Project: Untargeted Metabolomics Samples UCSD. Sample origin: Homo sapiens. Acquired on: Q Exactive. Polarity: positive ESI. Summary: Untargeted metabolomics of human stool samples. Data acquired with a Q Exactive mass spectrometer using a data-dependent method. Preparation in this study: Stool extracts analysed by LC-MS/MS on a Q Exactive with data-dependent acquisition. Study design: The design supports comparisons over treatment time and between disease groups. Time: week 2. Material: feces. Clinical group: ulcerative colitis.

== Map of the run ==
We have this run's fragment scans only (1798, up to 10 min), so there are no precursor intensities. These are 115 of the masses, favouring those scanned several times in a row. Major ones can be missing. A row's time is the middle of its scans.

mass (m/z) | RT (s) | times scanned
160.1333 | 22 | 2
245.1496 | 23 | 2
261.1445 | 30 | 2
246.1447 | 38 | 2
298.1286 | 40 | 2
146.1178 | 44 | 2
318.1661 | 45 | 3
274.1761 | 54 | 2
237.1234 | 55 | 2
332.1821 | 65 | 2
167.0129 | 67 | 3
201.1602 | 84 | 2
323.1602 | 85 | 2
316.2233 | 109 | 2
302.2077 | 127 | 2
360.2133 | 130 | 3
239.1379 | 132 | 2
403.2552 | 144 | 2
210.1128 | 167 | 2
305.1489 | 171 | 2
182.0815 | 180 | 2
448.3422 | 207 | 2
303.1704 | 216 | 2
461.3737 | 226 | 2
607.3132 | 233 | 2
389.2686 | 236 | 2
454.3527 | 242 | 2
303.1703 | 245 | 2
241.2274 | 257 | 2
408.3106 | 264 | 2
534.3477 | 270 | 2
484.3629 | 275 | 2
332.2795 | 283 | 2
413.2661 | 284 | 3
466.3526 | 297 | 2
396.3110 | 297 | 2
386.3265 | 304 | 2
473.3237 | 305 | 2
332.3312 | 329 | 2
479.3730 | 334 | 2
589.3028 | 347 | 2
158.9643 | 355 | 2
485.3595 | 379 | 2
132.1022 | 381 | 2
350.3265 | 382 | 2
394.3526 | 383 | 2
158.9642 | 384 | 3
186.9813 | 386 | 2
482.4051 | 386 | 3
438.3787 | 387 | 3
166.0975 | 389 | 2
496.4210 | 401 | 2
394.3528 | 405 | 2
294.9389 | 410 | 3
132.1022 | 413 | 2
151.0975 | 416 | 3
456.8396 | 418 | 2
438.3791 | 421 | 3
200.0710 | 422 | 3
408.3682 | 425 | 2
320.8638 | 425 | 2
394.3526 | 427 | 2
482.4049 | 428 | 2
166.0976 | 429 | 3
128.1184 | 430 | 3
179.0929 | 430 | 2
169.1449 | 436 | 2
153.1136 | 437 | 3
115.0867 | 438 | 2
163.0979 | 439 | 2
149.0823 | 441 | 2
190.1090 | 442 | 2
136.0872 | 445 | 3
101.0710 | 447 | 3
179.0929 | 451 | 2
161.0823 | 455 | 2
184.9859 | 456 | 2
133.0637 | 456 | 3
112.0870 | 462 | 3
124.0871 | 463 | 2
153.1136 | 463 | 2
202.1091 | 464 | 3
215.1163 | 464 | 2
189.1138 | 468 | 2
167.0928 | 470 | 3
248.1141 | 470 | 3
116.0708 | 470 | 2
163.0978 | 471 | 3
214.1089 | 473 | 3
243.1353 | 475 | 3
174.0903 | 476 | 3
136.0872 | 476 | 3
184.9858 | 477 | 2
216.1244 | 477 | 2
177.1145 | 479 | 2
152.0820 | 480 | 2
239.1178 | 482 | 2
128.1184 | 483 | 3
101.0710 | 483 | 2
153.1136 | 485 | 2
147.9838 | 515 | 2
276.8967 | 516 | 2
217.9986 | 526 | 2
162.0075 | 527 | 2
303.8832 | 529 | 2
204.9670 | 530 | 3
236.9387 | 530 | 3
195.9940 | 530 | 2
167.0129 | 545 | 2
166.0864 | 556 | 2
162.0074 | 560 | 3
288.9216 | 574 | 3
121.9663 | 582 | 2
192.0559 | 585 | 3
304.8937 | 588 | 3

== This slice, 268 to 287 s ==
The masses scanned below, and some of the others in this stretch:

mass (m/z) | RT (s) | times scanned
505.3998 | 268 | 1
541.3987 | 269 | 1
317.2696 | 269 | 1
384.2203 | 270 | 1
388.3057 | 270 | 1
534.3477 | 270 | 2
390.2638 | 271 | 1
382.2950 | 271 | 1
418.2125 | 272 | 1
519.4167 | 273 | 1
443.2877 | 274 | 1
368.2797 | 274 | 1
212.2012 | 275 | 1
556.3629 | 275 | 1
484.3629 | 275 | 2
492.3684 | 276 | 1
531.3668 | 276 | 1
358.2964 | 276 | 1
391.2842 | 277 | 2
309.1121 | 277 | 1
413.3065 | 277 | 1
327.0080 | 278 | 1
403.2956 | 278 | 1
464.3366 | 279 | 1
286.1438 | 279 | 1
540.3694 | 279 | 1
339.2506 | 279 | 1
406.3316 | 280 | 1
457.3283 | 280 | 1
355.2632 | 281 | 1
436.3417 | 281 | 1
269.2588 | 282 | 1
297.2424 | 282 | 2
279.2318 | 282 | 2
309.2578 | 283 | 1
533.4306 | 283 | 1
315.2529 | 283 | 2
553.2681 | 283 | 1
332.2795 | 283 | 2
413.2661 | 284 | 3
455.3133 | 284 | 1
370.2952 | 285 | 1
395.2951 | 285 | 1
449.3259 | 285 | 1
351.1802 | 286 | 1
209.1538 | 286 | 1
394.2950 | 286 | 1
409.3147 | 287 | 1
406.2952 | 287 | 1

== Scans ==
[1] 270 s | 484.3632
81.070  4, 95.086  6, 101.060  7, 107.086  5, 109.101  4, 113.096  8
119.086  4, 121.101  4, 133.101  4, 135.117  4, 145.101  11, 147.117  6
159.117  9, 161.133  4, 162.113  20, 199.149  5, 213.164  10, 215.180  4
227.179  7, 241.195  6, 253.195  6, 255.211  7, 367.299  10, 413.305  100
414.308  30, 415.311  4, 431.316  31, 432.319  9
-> Composition C27H50NO6+; not identified further. Likely class: Steroids and steroid derivatives.
Annotated peaks: 81.070 C6H9+; 95.086 C7H11+; 101.060 C5H9O2+; 107.086 C8H11+; 113.096 C7H13O+; 145.101 C11H13+; 147.117 C11H15+; 159.117 C12H15+; 161.133 C12H17+; 162.113 C7H16NO3+; 199.149 C15H19+; 213.164 C16H21+; 215.180 C16H23+; 227.179 C17H23+; 241.195 C18H25+; 253.195 C19H25+; 255.211 C19H27+; 367.299 C26H39O+; 413.305 C27H41O3+; 431.316 C27H43O4+ loss of 2 H2O + NH3

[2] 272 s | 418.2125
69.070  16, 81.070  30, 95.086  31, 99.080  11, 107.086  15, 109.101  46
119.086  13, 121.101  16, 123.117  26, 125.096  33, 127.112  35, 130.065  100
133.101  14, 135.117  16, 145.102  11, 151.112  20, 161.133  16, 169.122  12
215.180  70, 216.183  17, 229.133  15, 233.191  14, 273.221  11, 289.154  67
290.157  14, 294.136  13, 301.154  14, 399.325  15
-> Ion C25H28N3O3+, likely [M+H]+ of C25H27N3O3; structure open.
Annotated peaks: 69.070 C5H9+; 81.070 C6H9+; 95.086 C7H11+; 99.080 C6H11O+; 107.086 C8H11+; 109.101 C8H13+; 119.086 C9H11+; 121.101 C9H13+; 123.117 C9H15+; 125.096 C8H13O+; 127.112 C8H15O+; 130.065 C9H8N+; 133.101 C10H13+; 135.117 C10H15+; 145.102 C11H13+; 151.112 C10H15O+; 161.133 C12H17+; 169.122 C10H17O2+; 215.180 C16H23+; 229.133 C14H17N2O+; 289.154 C16H21N2O3+; 294.136 C18H18N2O2+•; 301.154 C17H21N2O3+

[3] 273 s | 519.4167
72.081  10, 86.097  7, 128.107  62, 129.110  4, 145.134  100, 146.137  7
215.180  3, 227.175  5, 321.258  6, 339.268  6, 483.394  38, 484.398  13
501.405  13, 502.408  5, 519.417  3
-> Ion C31H55N2O4+, likely [M+H]+ of C31H54N2O4; structure open. Likely class: Steroids and steroid derivatives.
Annotated peaks: 72.081 C4H10N+; 86.097 C5H12N+; 128.107 C7H14NO+; 145.134 C7H17N2O+; 227.175 C12H23N2O2+; 483.394 C31H51N2O2+ loss of 2 H2O; 501.405 C31H53N2O3+ loss of H2O; 519.417 precursor
Chance of each structure for C31H54N2O4 [M+H]+: CC(=O)NCCCCCNC(=O)CCC(C)C1CCC2C3CCC4CC(O)CCC4(C)C3CC(O)C12C (in silico) 0.20; CC(=O)NCCCCCNC(=O)CCC(C)C1CCC2C3CC(O)C4CC(O)CCC4(C)C3CCC12C (in silico) 0.04; other 0.76

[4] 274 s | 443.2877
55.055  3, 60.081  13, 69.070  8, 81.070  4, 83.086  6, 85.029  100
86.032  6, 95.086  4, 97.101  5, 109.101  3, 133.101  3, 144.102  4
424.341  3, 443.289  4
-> Tentative composition C24H40N2NaO4+. Another ion of the same compound would help confirm this.
Annotated peaks: 60.081 C3H10N+; 69.070 C5H9+; 81.070 C6H9+; 83.086 C6H11+; 85.029 C4H5O2+; 95.086 C7H11+; 97.101 C7H13+; 443.289 precursor

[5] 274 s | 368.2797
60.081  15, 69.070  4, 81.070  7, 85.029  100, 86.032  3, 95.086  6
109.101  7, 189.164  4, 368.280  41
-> Level 3: CAR 14:2 | C21H37NO4 | [M+H]+. The chain is known only by its carbons and double bonds.
Annotated peaks: 60.081 C3H10N+; 81.070 C6H9+; 85.029 C4H5O2+; 95.086 C7H11+; 109.101 C8H13+; 368.280 precursor

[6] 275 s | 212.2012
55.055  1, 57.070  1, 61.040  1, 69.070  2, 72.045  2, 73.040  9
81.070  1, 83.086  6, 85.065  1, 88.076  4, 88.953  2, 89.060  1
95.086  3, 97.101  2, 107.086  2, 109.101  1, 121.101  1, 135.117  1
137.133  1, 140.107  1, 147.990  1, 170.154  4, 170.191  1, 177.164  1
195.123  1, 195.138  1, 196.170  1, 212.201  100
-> Ion C13H26NO+, likely [M+H]+ of C13H25NO; structure open.
Annotated peaks: 55.055 C4H7+; 57.070 C4H9+; 69.070 C5H9+; 72.045 C3H6NO+; 81.070 C6H9+; 83.086 C6H11+; 85.065 C5H9O+; 88.076 C4H10NO+; 95.086 C7H11+; 97.101 C7H13+; 107.086 C8H11+; 109.101 C8H13+; 135.117 C10H15+; 137.133 C10H17+ loss of C3H9NO; 140.107 C8H14NO+ loss of C5H12; 170.154 C10H20NO+ loss of C3H6; 170.191 C11H24N+ loss of C2H2O; 177.164 C13H21+ loss of H2O + NH3; 196.170 C12H22NO+ loss of CH4; 212.201 precursor
Chance of each structure for C13H25NO [M+H]+: N-Ethyl-4-menthane-3-carboxamide, CCNC(=O)C1CC(C)CCC1C(C)C 0.28; other 0.72

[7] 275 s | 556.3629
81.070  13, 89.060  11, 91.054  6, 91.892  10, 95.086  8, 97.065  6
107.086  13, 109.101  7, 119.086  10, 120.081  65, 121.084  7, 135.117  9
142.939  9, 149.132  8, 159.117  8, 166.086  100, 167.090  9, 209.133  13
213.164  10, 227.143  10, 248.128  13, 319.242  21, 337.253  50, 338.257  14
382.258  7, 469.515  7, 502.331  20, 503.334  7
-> Level 3: C33H49NO6 | [M+H]+ | Phe-CA or isomer | CC(CCC(=O)NC(Cc1ccccc1)C(=O)O)C1CCC2C3C(O)CC4CC(O)CCC4(C)C3CC(O)C12C The isomer Phe-gMCA (CC(CCC(=O)NC(Cc1ccccc1)C(=O)O)C1CCC2C3C(O)C(O)C4CC(O)CCC4(C)C3CCC12C) fits about as well.
Annotated peaks: 95.086 C7H11+; 107.086 C8H11+; 119.086 C9H11+; 120.081 C8H10N+; 159.117 C12H15+; 166.086 C9H12NO2+; 209.133 C16H17+; 213.164 C16H21+; 227.143 C16H19O+; 248.128 C14H18NO3+; 319.242 C24H31+; 337.253 C24H33O+; 502.331 C33H44NO3+ loss of 3 H2O

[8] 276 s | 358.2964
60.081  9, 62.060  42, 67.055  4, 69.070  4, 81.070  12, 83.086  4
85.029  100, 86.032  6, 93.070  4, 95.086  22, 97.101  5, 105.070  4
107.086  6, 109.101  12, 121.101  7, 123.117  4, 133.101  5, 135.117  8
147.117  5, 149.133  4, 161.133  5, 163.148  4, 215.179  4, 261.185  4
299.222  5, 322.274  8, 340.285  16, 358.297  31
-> Lipid: CAR 13:0 (C20H39NO4, [M+H]+).
Annotated peaks: 60.081 C3H10N+; 62.060 C2H8NO+; 67.055 C5H7+; 69.070 C5H9+; 81.070 C6H9+; 85.029 C4H5O2+; 95.086 C7H11+; 97.101 C7H13+; 107.086 C8H11+; 109.101 C8H13+; 121.101 C9H13+; 123.117 C9H15+; 133.101 C10H13+; 135.117 C10H15+; 147.117 C11H15+; 149.133 C11H17+; 161.133 C12H17+; 299.222 C17H31O4+ loss of C3H9N; 322.274 C20H36NO2+ loss of 2 H2O; 340.285 C20H38NO3+ loss of H2O; 358.297 precursor

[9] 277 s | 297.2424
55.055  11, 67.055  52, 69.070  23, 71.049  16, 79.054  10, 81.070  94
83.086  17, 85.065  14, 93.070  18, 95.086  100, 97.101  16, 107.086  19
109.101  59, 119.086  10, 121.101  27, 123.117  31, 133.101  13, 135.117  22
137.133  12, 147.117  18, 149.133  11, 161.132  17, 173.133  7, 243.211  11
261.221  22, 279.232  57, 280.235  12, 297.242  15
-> Composition C18H33O3+; not identified further.
Annotated peaks: 55.055 C4H7+; 67.055 C5H7+; 69.070 C5H9+; 71.049 C4H7O+; 79.054 C6H7+; 81.070 C6H9+; 83.086 C6H11+; 85.065 C5H9O+; 93.070 C7H9+; 95.086 C7H11+; 97.101 C7H13+; 107.086 C8H11+; 109.101 C8H13+; 119.086 C9H11+; 121.101 C9H13+; 123.117 C9H15+; 133.101 C10H13+; 135.117 C10H15+; 137.133 C10H17+; 147.117 C11H15+; 149.133 C11H17+; 161.132 C12H17+; 243.211 C18H27+ loss of 3 H2O; 261.221 C18H29O+ loss of 2 H2O; 279.232 C18H31O2+ loss of H2O; 297.242 precursor

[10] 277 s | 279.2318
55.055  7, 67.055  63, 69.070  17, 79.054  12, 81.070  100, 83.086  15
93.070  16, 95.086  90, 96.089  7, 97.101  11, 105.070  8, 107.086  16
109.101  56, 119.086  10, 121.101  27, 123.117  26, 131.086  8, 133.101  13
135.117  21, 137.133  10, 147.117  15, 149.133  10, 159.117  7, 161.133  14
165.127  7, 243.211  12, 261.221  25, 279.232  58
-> Composition C18H31O2+; not identified further. Likely class: Fatty Acyls. May be an in-source fragment.
Annotated peaks: 55.055 C4H7+; 67.055 C5H7+; 69.070 C5H9+; 79.054 C6H7+; 81.070 C6H9+; 83.086 C6H11+; 93.070 C7H9+; 95.086 C7H11+; 97.101 C7H13+; 105.070 C8H9+; 107.086 C8H11+; 109.101 C8H13+; 119.086 C9H11+; 121.101 C9H13+; 123.117 C9H15+; 131.086 C10H11+; 133.101 C10H13+; 135.117 C10H15+; 137.133 C10H17+; 147.117 C11H15+; 149.133 C11H17+; 161.133 C12H17+; 165.127 C11H17O+; 243.211 C18H27+ loss of 2 H2O; 261.221 C18H29O+ loss of H2O; 279.232 precursor

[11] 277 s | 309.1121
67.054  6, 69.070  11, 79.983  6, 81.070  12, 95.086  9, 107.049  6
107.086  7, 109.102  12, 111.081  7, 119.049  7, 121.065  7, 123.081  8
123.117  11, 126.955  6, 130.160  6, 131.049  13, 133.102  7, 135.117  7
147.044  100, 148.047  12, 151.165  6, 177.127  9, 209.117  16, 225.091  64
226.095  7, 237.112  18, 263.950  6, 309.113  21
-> Candidate ion formulas, none certain: C19H17O4+ 0.83. Top candidate: [M+H]+ of C19H16O4. If C19H17O4+: assigned ions: 225.091 C15H13O2+, 147.044 C9H7O2+, 131.049 C9H7O+, 123.081 C8H11O+, 121.065 C8H9O+, 119.049 C8H7O+, 111.081 C7H11O+, 107.086 C8H11+, 107.049 C7H7O+, 95.086 C7H11+, 81.070 C6H9+, 69.070 C5H9+, 67.054 C5H7+. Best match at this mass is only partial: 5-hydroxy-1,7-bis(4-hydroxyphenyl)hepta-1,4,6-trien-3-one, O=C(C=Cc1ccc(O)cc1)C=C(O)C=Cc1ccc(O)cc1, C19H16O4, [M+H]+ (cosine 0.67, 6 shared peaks).

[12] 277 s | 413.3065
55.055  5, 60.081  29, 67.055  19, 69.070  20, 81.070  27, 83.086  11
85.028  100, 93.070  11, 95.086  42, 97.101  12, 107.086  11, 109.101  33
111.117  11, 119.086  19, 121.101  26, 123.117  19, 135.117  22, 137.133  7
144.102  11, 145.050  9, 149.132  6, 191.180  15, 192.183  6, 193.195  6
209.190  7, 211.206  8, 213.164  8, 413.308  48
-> Tentative composition C27H41O3+. This scan alone may not settle the call.
Annotated peaks: 55.055 C4H7+; 67.055 C5H7+; 69.070 C5H9+; 81.070 C6H9+; 83.086 C6H11+; 85.028 C4H5O2+; 93.070 C7H9+; 95.086 C7H11+; 97.101 C7H13+; 107.086 C8H11+; 109.101 C8H13+; 111.117 C8H15+; 119.086 C9H11+; 121.101 C9H13+; 123.117 C9H15+; 135.117 C10H15+; 137.133 C10H17+; 149.132 C11H17+; 191.180 C14H23+; 193.195 C14H25+; 209.190 C14H25O+; 211.206 C14H27O+; 213.164 C16H21+; 413.308 precursor

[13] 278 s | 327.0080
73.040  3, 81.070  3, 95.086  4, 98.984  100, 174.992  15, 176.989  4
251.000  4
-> Tentative composition C9H19Cl3O4P+.
Annotated peaks: 95.086 C7H11+
Chance of each structure for C9H18Cl3O4P [M+H]+: Tris(2-chloropropyl) phosphate, CC(Cl)COP(=O)(OCC(C)Cl)OCC(C)Cl 0.37; Tris(1-chloro-2-propyl)phosphate, CC(CCl)OP(=O)(OC(C)CCl)OC(C)CCl 0.17; bis(1-chloropropan-2-yl) 2-chloropropyl phosphate, CC(Cl)COP(=O)(OC(C)CCl)OC(C)CCl 0.06; 1-chloropropan-2-yl bis(2-chloropropyl) phosphate, CC(Cl)COP(=O)(OCC(C)Cl)OC(C)CCl 0.04; Tris(3-chloropropyl) phosphate, O=P(OCCCCl)(OCCCCl)OCCCCl 0.04; other 0.32

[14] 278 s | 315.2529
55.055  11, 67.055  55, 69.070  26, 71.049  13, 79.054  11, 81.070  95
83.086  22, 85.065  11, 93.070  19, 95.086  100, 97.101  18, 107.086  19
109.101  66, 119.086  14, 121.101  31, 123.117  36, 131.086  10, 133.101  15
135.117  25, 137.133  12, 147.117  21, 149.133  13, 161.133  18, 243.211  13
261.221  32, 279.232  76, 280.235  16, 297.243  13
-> Ion C18H35O4+, likely [M+H]+ of C18H34O4; structure open.
Annotated peaks: 55.055 C4H7+; 67.055 C5H7+; 69.070 C5H9+; 71.049 C4H7O+; 79.054 C6H7+; 81.070 C6H9+; 83.086 C6H11+; 85.065 C5H9O+; 93.070 C7H9+; 95.086 C7H11+; 97.101 C7H13+; 107.086 C8H11+; 109.101 C8H13+; 119.086 C9H11+; 121.101 C9H13+; 123.117 C9H15+; 131.086 C10H11+; 133.101 C10H13+; 135.117 C10H15+; 137.133 C10H17+; 147.117 C11H15+; 149.133 C11H17+; 161.133 C12H17+; 243.211 C18H27+; 261.221 C18H29O+ loss of 3 H2O; 279.232 C18H31O2+ loss of 2 H2O; 297.243 C18H33O3+ loss of H2O
Chance of each structure for C18H34O4 [M+H]+: 18-hydroxy-(9,10)-epoxy-octadecanoate, O=C(O)CCCCCCCC1OC1CCCCCCCCO 0.10; other 0.90

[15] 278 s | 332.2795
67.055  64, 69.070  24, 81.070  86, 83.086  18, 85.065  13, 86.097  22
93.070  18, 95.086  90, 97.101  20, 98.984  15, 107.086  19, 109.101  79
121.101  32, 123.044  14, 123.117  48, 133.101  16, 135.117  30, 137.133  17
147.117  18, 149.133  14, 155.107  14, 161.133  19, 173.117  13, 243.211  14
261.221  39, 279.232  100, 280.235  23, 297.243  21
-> Appears at about the same time as scan 14, and the two masses fit one molecule, C18H34O4, as [M+H]+ there and [M+NH4]+ here. That would make the ion C18H38NO4+.
Annotated peaks: 67.055 C5H7+; 69.070 C5H9+; 81.070 C6H9+; 83.086 C6H11+; 85.065 C5H9O+; 93.070 C7H9+; 95.086 C7H11+; 97.101 C7H13+; 107.086 C8H11+; 109.101 C8H13+; 121.101 C9H13+; 123.044 C7H7O2+; 123.117 C9H15+; 133.101 C10H13+; 135.117 C10H15+; 137.133 C10H17+; 147.117 C11H15+; 149.133 C11H17+; 155.107 C9H15O2+; 161.133 C12H17+; 173.117 C9H17O3+; 243.211 C18H27+; 261.221 C18H29O+; 279.232 C18H31O2+ loss of 2 H2O + NH3; 297.243 C18H33O3+ loss of H2O + NH3

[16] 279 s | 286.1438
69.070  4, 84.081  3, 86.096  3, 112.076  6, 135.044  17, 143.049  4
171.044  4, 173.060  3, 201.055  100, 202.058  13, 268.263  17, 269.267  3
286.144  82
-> Putatively Piperine (C17H19NO3, [M+H]+): O=C(C=CC=Cc1ccc2c(c1)OCO2)N1CCCCC1 A positional isomer or stereoisomer could give the same spectrum. Belongs to Alkaloids and derivatives.
Annotated peaks: 69.070 C5H9+; 84.081 C5H10N+ tetrahydropyridinium (piperidine type); 86.096 C5H12N+; 112.076 C6H10NO+; 135.044 C8H7O2+; 143.049 C10H7O+; 171.044 C11H7O2+; 173.060 C11H9O2+; 201.055 C12H9O3+ loss of C5H11N; 286.144 precursor

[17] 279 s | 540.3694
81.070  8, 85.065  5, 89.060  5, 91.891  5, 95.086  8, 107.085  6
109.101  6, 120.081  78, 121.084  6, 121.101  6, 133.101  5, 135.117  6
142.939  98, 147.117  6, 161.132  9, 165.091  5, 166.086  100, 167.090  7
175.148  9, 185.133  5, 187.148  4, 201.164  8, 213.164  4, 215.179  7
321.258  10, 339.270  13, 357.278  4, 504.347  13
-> Ion C33H50NO5+, likely [M+H]+ of C33H49NO5; structure open. Likely class: Steroids and steroid derivatives.
Annotated peaks: 81.070 C6H9+; 85.065 C5H9O+; 95.086 C7H11+; 107.085 C8H11+; 109.101 C8H13+; 120.081 C8H10N+; 121.101 C9H13+; 133.101 C10H13+; 135.117 C10H15+; 147.117 C11H15+; 161.132 C12H17+; 165.091 C10H13O2+; 166.086 C9H12NO2+; 175.148 C13H19+; 185.133 C14H17+; 201.164 C15H21+; 213.164 C16H21+; 215.179 C16H23+; 321.258 C24H33+; 339.270 C24H35O+; 357.278 C24H37O2+; 504.347 C33H46NO3+ loss of 2 H2O

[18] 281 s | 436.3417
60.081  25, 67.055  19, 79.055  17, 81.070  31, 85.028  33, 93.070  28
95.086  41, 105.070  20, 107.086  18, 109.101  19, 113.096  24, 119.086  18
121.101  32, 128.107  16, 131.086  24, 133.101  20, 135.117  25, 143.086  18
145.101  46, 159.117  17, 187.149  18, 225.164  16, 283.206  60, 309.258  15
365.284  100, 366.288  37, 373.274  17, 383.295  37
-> Composition C26H46NO4+; not identified further. Likely class: Steroids and steroid derivatives.
Annotated peaks: 67.055 C5H7+; 79.055 C6H7+; 81.070 C6H9+; 85.028 C4H5O2+; 93.070 C7H9+; 95.086 C7H11+; 105.070 C8H9+; 107.086 C8H11+; 109.101 C8H13+; 113.096 C7H13O+; 119.086 C9H11+; 121.101 C9H13+; 131.086 C10H11+; 133.101 C10H13+; 135.117 C10H15+; 143.086 C11H11+; 145.101 C11H13+; 159.117 C12H15+; 187.149 C14H19+; 225.164 C17H21+; 309.258 C23H33+; 365.284 C26H37O+; 373.274 C24H37O3+; 383.295 C26H39O2+ loss of 2 H2O + NH3

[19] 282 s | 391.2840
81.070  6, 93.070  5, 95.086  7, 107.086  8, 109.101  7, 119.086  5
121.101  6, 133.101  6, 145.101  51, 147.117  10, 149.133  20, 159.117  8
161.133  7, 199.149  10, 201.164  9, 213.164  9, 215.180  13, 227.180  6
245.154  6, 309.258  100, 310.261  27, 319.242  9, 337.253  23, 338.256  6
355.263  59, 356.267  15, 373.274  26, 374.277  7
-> Level 2: 12-Ketolithocholic acid | C24H38O4 | [M+H]+ | CC(CCC(=O)O)C1CCC2C3CCC4CC(O)CCC4(C)C3CC(=O)C12C. Class: Steroids and steroid derivatives.
Annotated peaks: 81.070 C6H9+; 93.070 C7H9+; 95.086 C7H11+; 107.086 C8H11+; 109.101 C8H13+; 119.086 C9H11+; 121.101 C9H13+; 133.101 C10H13+; 145.101 C11H13+; 147.117 C11H15+; 149.133 C11H17+; 159.117 C12H15+; 161.133 C12H17+; 199.149 C15H19+; 201.164 C15H21+; 213.164 C16H21+; 215.180 C16H23+; 227.180 C17H23+; 245.154 C16H21O2+; 309.258 C23H33+; 319.242 C24H31+; 337.253 C24H33O+ loss of 3 H2O; 355.263 C24H35O2+ loss of 2 H2O; 373.274 C24H37O3+ loss of H2O

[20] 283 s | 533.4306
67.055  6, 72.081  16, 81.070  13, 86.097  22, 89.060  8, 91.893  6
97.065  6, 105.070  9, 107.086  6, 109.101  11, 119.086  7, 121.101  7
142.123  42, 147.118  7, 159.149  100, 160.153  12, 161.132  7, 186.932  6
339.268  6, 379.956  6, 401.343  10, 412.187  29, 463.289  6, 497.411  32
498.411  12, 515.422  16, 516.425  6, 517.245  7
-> Ion C32H57N2O4+, likely [M+H]+ of C32H56N2O4; structure open. Likely class: Steroids and steroid derivatives.
Annotated peaks: 67.055 C5H7+; 72.081 C4H10N+; 81.070 C6H9+; 86.097 C5H12N+; 97.065 C6H9O+; 105.070 C8H9+; 107.086 C8H11+; 109.101 C8H13+; 119.086 C9H11+; 121.101 C9H13+; 142.123 C8H16NO+; 147.118 C11H15+; 159.149 C8H19N2O+; 161.132 C12H17+; 401.343 C27H45O2+; 497.411 C32H53N2O2+ loss of 2 H2O; 515.422 C32H55N2O3+ loss of H2O
Chance of each structure for C32H56N2O4 [M+H]+: CCC(=O)NCCCCCNC(=O)CCC(C)C1CCC2C3CCC4CC(O)CCC4(C)C3CC(O)C12C (in silico) 0.18; other 0.82

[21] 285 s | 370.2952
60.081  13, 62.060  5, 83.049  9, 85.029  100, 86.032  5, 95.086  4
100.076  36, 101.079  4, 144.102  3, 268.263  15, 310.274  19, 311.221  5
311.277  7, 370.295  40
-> CAR 14:1, C21H39NO4, [M+H]+; acylcarnitine by its class-specific fragments.
Annotated peaks: 60.081 C3H10N+; 62.060 C2H8NO+; 83.049 C5H7O+; 85.029 C4H5O2+; 95.086 C7H11+; 100.076 C5H10NO+; 268.263 C17H34NO+; 310.274 C19H36NO2+ loss of C2H4O2; 311.221 C18H31O4+ loss of C3H9N; 370.295 precursor

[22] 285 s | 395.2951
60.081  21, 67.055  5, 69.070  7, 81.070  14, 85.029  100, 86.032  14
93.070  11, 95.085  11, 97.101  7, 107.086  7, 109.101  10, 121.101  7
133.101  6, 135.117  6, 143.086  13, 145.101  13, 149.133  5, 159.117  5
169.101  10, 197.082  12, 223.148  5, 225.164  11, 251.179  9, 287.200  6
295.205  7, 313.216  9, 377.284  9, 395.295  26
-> Tentative composition C27H39O2+.
Annotated peaks: 67.055 C5H7+; 69.070 C5H9+; 81.070 C6H9+; 85.029 C4H5O2+; 93.070 C7H9+; 95.085 C7H11+; 97.101 C7H13+; 107.086 C8H11+; 109.101 C8H13+; 121.101 C9H13+; 133.101 C10H13+; 135.117 C10H15+; 143.086 C11H11+; 145.101 C11H13+; 149.133 C11H17+; 159.117 C12H15+; 169.101 C13H13+; 223.148 C17H19+; 225.164 C17H21+; 251.179 C19H23+; 287.200 C19H27O2+; 295.205 C21H27O+; 313.216 C21H29O2+ loss of C6H10; 377.284 C27H37O+ loss of H2O; 395.295 precursor

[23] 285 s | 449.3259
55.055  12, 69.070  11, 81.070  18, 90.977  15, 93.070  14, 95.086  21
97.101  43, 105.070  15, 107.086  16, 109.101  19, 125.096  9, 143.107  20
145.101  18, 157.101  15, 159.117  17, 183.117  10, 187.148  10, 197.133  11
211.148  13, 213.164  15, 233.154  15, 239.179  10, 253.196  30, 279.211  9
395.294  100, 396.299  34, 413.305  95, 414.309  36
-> Composition C27H45O5+; not identified further. Likely class: Steroids and steroid derivatives.
Annotated peaks: 55.055 C4H7+; 69.070 C5H9+; 81.070 C6H9+; 93.070 C7H9+; 95.086 C7H11+; 97.101 C7H13+; 105.070 C8H9+; 107.086 C8H11+; 109.101 C8H13+; 125.096 C8H13O+; 143.107 C8H15O2+; 145.101 C11H13+; 157.101 C12H13+; 159.117 C12H15+; 183.117 C14H15+; 187.148 C14H19+; 197.133 C15H17+; 211.148 C16H19+; 213.164 C16H21+; 233.154 C15H21O2+; 239.179 C18H23+; 395.294 C27H39O2+ loss of 3 H2O; 413.305 C27H41O3+ loss of 2 H2O

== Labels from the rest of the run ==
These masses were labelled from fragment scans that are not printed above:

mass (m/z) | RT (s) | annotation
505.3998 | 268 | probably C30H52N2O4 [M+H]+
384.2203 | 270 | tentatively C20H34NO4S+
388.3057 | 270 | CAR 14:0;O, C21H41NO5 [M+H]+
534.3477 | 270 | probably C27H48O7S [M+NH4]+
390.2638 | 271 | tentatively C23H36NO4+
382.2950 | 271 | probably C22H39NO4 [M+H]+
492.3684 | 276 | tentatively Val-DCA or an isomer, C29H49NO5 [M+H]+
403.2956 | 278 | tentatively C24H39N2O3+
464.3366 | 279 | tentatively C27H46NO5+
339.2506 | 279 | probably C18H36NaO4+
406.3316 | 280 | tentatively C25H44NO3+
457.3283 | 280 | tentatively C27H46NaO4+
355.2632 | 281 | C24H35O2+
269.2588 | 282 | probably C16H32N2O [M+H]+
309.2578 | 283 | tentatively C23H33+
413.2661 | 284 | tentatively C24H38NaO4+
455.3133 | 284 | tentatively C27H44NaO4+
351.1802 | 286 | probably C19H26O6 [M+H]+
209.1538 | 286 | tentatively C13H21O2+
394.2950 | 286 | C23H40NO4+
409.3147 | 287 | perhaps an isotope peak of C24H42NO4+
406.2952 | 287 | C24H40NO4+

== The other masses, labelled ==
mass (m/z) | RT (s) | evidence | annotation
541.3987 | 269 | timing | probably [M+Na]+ of the molecule that gives 519.4167 (C31H54N2O4)
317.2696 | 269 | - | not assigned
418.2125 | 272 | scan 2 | probably C25H27N3O3 [M+H]+
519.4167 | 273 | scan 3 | probably C31H54N2O4 [M+H]+
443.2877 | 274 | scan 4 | tentatively C24H40N2NaO4+
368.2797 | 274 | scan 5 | CAR 14:2, C21H37NO4 [M+H]+
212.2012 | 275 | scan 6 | probably C13H25NO [M+H]+
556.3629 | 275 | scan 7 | tentatively Phe-CA or an isomer, C33H49NO6 [M+H]+
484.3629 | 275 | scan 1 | C27H50NO6+
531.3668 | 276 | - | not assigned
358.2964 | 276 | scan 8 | CAR 13:0, C20H39NO4 [M+H]+
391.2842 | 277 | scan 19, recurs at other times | putatively 12-Ketolithocholic acid, C24H38O4 [M+H]+ (perhaps background, or a peak's tail)
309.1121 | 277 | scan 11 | not assigned
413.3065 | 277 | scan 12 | tentatively C27H41O3+
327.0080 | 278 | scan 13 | tentatively C9H19Cl3O4P+
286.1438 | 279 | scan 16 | putatively Piperine, C17H19NO3 [M+H]+
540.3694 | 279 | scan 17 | probably C33H49NO5 [M+H]+
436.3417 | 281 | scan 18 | C26H46NO4+
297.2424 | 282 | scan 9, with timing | probably [M+H-H2O]+ of the molecule that gives 315.2529 (C18H34O4)
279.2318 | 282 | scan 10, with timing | probably [M+H-2H2O]+ of the molecule that gives 315.2529 (C18H34O4)
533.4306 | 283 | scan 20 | probably C32H56N2O4 [M+H]+
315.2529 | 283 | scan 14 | probably C18H34O4 [M+H]+
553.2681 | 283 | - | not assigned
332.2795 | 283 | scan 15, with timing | probably [M+NH4]+ of the molecule that gives 315.2529 (C18H34O4)
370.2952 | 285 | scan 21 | CAR 14:1, C21H39NO4 [M+H]+
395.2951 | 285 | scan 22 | tentatively C27H39O2+
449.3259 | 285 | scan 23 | C27H45O5+

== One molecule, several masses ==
- At 273 s, 2 masses probably come from one molecule, C31H54N2O4: 519.4167 [M+H]+ and 541.3987 [M+Na]+.
- At 283 s, 4 masses probably come from one molecule, C18H34O4: 315.2529 [M+H]+, 332.2795 [M+NH4]+, 297.2424 [M+H-H2O]+ and 279.2318 [M+H-2H2O]+.